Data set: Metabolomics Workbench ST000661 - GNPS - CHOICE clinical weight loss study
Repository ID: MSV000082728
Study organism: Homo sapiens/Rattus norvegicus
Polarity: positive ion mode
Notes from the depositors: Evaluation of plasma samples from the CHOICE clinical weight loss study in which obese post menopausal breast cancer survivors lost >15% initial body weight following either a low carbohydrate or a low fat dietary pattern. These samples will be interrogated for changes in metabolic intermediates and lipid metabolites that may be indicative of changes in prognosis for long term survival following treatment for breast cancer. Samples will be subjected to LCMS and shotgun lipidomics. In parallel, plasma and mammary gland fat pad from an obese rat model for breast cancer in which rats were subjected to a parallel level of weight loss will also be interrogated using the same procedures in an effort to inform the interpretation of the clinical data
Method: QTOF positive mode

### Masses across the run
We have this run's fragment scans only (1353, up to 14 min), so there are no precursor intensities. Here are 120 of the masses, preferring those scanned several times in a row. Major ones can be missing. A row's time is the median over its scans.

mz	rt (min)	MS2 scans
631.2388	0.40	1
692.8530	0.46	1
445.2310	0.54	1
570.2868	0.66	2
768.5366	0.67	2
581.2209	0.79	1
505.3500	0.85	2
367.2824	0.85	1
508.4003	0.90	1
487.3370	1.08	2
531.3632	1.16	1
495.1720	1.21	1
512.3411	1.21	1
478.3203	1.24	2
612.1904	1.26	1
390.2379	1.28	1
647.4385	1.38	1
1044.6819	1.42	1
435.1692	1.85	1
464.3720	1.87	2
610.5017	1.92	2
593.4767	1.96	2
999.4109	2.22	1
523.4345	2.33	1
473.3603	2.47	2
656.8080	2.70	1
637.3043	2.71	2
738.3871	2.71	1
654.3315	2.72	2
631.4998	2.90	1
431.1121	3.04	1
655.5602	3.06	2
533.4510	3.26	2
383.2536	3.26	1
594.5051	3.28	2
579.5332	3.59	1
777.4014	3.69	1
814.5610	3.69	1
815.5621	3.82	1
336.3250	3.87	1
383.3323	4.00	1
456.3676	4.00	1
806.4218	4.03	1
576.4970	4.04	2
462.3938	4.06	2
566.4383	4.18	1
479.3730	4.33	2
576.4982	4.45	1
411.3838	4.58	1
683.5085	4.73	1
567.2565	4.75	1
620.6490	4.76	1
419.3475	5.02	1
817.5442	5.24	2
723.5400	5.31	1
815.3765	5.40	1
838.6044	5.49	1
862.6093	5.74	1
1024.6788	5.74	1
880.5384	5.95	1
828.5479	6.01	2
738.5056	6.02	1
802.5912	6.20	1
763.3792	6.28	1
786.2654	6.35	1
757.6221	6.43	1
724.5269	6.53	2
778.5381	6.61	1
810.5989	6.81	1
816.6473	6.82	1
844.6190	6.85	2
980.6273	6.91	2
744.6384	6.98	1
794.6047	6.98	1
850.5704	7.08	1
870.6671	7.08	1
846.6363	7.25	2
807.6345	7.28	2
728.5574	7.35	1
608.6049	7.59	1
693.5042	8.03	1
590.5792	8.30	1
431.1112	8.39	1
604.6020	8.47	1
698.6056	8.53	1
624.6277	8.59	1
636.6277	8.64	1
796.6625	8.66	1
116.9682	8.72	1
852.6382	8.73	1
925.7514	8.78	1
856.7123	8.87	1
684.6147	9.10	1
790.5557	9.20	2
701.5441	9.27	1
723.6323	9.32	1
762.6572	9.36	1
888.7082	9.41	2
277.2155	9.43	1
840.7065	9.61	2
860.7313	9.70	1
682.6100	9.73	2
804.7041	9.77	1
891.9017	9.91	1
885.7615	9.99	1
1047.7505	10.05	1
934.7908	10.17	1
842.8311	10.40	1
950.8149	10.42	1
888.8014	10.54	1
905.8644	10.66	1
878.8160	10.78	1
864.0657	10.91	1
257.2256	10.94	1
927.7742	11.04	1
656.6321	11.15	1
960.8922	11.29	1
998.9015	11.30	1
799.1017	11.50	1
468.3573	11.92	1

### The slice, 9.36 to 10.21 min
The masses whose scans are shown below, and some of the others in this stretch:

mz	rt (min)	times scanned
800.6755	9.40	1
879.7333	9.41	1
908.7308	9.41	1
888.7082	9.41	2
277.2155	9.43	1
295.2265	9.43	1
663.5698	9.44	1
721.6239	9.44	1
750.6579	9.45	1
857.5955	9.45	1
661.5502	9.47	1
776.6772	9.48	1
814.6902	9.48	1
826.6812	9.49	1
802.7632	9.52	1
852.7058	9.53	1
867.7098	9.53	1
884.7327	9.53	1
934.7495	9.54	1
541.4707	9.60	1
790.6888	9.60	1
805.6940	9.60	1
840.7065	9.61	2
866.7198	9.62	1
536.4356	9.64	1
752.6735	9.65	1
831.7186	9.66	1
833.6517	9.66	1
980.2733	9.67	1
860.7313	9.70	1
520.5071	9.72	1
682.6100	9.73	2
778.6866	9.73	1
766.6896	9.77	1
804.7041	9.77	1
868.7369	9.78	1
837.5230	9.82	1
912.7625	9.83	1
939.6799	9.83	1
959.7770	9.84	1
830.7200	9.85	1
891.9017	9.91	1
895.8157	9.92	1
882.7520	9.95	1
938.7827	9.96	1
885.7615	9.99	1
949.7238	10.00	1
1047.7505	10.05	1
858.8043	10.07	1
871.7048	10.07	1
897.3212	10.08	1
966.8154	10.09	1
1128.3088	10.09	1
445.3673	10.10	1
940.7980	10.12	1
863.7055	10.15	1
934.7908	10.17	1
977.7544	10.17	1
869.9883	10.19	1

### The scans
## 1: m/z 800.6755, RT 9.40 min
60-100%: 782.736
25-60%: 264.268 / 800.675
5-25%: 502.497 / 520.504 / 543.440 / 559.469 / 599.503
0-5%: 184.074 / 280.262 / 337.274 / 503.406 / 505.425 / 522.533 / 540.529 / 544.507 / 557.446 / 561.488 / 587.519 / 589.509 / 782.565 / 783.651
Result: Composition C50H90NO6+; not identified further. A better scan would help confirm this.

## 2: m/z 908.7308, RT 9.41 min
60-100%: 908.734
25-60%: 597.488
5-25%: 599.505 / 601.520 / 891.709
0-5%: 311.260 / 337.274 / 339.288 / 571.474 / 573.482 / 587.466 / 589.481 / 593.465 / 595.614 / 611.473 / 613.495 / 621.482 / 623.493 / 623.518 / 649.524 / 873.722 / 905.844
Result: Likely formula C57H94O7 ([M+NH4]+, ion C57H98NO7+). Class: Glycerolipids.
Peak assignments: 587.466: C37H63O5+; 597.488: C39H65O4+; 599.505: C39H67O4+; 601.520: C39H69O4+; 623.493: C40H65NO4+•; 891.709: C57H95O7+; 908.734: C57H98NO7+ (precursor)

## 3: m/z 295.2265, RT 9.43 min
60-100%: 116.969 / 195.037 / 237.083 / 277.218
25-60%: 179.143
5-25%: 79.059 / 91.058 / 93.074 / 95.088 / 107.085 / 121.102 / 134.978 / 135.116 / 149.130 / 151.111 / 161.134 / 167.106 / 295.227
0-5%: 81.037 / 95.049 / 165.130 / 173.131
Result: Tentative composition C18H31O3+. This ion alone may not settle the call. Much of the strong signal is not assigned to this ion.

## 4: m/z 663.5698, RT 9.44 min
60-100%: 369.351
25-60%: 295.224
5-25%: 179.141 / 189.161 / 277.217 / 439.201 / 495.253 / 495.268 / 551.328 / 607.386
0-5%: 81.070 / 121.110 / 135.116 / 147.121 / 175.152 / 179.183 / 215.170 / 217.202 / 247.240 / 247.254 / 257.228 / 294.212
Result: Composition C45H75O3+; not identified further. This ion alone may not settle the call.
Peak assignments: 277.217: C18H29O2+; 369.351: C27H45+

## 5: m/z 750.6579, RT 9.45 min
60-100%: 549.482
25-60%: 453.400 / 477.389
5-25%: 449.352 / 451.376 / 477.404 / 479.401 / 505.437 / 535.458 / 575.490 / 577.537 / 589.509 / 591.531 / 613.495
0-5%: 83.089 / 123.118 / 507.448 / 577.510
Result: Composition C46H88NO6+; not identified further. A better scan would help confirm this.

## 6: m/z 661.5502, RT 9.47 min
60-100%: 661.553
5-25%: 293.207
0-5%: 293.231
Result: Tentative composition C43H74NaO3+. This ion alone may not settle the call.

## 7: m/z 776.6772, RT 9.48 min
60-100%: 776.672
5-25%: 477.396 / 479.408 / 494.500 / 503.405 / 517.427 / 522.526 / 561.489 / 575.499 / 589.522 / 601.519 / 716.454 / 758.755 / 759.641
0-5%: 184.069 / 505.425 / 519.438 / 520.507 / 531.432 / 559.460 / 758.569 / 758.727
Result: Precursor ion composition C48H90NO6+; no structure assigned.
Peak assignments: 477.396: C30H53O4+; 479.408: C30H55O4+; 505.425: C32H57O4+; 517.427: C33H57O4+; 522.526: C34H68NO2+; 559.460: C35H61NO4+•; 561.489: C36H65O4+; 589.522: C38H69O4+; 601.519: C39H69O4+; 776.672: C48H90NO6+ (precursor)

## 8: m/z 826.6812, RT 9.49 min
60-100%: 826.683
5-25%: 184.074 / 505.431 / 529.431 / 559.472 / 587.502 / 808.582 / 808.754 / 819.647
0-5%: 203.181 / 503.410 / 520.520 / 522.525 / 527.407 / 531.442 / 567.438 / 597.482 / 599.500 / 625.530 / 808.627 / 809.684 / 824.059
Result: Tentative composition C52H90NO6+. The selected precursor is its M+2 isotope peak.

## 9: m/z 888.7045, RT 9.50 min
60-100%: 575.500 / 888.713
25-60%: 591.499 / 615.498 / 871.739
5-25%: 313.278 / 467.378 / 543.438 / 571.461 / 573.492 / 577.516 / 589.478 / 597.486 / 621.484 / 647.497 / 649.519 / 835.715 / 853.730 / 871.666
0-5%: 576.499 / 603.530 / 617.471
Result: Composition C57H94NO6+; not identified further. A better scan would help confirm this.

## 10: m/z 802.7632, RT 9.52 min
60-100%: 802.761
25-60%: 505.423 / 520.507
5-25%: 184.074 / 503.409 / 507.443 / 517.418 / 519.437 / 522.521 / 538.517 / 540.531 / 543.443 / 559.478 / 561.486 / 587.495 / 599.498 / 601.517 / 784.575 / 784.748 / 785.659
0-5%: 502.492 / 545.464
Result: Tentative composition C52H100NO4+. A better scan would help confirm this.

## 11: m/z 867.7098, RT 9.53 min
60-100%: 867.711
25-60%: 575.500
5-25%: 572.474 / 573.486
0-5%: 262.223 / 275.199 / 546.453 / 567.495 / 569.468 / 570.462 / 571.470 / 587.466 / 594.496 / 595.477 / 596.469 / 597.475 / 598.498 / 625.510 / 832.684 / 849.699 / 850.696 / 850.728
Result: Tentative composition C55H95O7+. This ion alone may not settle the call.

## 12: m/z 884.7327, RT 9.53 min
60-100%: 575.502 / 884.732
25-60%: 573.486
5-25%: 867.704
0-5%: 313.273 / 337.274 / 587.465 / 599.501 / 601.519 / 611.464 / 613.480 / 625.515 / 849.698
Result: Tentative composition C55H98NO7+.
Peak assignments: 573.486: C37H65O4+; 575.502: C37H67O4+; 601.519: C39H69O4+; 867.704: C55H95O7+; 884.732: C55H98NO7+ (precursor)

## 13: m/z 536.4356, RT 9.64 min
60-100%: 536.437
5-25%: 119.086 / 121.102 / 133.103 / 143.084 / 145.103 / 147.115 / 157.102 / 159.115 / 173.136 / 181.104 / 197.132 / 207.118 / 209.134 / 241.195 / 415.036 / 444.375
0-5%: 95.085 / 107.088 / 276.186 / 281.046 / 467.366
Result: Fragments with one fitting formula: 157.102 C12H13+, 119.086 C9H11+. Formula: undetermined. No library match.

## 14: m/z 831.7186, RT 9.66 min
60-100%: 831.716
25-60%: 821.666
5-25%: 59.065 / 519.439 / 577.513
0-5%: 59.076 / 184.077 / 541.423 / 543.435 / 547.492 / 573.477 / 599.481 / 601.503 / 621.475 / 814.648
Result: Tentative composition C51H95N2O6+. This ion alone may not settle the call.

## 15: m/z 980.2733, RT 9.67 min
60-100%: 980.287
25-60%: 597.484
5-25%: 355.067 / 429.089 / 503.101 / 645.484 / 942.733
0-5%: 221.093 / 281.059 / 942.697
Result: Reads as siloxane background ion. A better scan would help confirm this.

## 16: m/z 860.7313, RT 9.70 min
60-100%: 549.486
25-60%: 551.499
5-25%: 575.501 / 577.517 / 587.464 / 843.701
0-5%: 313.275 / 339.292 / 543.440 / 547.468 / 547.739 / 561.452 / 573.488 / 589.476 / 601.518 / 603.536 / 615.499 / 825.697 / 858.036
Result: Composition C53H98NO7+; not identified further. A better scan would help confirm this.

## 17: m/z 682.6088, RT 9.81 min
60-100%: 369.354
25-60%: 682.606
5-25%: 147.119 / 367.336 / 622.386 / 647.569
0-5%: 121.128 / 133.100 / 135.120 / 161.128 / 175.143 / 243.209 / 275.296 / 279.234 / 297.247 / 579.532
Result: Likely the lipid CE 18:2;O (C45H76O3, [M+NH4]+). A better scan would help confirm this.
Peak assignments: 367.336: C27H43+; 369.354: C27H45+; 682.606: C45H80NO3+ (precursor)

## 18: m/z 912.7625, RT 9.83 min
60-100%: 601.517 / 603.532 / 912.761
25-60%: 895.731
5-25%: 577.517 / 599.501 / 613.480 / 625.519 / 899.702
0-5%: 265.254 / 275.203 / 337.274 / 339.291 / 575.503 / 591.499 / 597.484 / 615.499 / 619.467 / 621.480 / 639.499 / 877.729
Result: Composition C57H102NO7+; not identified further.

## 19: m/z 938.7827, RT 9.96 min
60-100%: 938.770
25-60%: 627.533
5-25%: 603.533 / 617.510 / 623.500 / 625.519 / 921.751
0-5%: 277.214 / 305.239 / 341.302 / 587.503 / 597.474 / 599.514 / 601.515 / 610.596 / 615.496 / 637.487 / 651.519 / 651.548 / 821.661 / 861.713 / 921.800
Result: Tentative composition C59H104NO7+.
Peak assignments: 597.474: C35H65O7+; 603.533: C39H71O4+; 625.519: C41H69O4+; 627.533: C41H71O4+; 921.751: C59H101O7+

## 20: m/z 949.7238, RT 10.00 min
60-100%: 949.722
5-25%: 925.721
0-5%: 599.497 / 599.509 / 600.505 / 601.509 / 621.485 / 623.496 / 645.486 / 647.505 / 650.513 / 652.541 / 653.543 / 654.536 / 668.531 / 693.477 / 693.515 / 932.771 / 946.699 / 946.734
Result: Composition C61H98NaO6+; not identified further. This ion alone may not settle the call.

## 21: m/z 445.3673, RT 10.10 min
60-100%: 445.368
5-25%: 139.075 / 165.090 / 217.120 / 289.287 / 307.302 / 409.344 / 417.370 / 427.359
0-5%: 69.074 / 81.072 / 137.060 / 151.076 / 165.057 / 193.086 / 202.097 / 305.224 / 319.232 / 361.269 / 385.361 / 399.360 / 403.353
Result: Composition C29H49O3+; not identified further. A better scan would help confirm this.

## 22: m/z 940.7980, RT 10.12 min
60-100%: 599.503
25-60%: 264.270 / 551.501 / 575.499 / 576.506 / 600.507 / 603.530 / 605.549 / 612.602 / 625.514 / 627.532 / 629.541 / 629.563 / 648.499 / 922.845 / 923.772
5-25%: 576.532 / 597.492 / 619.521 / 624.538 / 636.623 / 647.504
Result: Precursor loses NH3 to 923.772. Formula: undetermined. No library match.

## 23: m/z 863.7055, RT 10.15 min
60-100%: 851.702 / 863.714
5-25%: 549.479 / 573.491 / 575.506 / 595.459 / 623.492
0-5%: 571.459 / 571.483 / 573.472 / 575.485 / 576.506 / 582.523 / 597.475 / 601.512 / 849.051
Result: Tentative composition C54H96NaO6+. This ion alone may not settle the call.

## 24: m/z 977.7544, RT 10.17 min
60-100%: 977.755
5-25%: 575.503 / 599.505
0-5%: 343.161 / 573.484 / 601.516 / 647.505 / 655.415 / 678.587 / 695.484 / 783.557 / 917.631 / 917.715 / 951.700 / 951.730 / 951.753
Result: Tentative composition C63H102NaO6+.
Peak assignments: 573.484: C35H66NaO4+; 599.505: C39H67O4+; 601.516: C37H70NaO4+; 977.755: C63H102NaO6+ (precursor)

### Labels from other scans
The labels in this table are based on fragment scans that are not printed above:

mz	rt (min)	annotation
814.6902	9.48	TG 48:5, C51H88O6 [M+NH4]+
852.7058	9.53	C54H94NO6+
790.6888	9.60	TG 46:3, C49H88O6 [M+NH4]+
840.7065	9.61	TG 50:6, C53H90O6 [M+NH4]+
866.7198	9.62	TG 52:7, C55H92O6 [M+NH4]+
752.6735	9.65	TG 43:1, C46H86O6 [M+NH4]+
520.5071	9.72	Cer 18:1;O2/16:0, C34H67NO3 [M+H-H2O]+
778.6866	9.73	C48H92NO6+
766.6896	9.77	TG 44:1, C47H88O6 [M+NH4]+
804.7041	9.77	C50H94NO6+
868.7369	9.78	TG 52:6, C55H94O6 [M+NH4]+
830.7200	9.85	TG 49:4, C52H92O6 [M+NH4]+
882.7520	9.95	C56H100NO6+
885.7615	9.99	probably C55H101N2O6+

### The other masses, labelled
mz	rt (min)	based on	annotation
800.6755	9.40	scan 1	probably C50H90NO6+
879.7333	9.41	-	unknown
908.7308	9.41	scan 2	probably C57H94O7 [M+NH4]+
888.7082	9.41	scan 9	probably C57H94NO6+
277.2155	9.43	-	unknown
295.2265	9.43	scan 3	tentatively C18H31O3+ (the spectrum may be mixed)
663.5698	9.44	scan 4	probably C45H75O3+
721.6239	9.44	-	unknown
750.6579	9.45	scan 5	probably C46H88NO6+
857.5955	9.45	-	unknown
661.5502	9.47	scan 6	tentatively C43H74NaO3+
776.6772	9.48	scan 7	C48H90NO6+
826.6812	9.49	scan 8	perhaps an isotope peak of C52H90NO6+
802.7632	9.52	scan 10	tentatively C52H100NO4+
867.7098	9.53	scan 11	tentatively C55H95O7+
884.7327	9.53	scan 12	tentatively C55H98NO7+
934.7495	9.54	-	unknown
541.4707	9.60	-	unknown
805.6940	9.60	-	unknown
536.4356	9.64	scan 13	unknown
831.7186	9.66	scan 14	tentatively C51H95N2O6+
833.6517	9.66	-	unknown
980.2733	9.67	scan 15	probably a siloxane background ion
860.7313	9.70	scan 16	probably C53H98NO7+
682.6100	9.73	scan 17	likely CE 18:2;O, C45H76O3 [M+NH4]+
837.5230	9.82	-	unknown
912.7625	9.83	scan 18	probably C57H102NO7+
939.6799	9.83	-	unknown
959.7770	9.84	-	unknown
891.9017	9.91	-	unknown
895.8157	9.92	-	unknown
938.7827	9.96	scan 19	tentatively C59H104NO7+
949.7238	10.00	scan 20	probably C61H98NaO6+
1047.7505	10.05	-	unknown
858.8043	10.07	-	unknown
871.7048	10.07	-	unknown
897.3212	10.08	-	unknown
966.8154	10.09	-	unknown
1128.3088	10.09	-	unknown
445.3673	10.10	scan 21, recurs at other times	probably C29H49O3+ (perhaps background, or a peak's tail)
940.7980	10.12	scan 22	unknown
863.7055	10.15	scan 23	tentatively C54H96NaO6+
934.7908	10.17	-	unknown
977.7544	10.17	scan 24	tentatively C63H102NaO6+
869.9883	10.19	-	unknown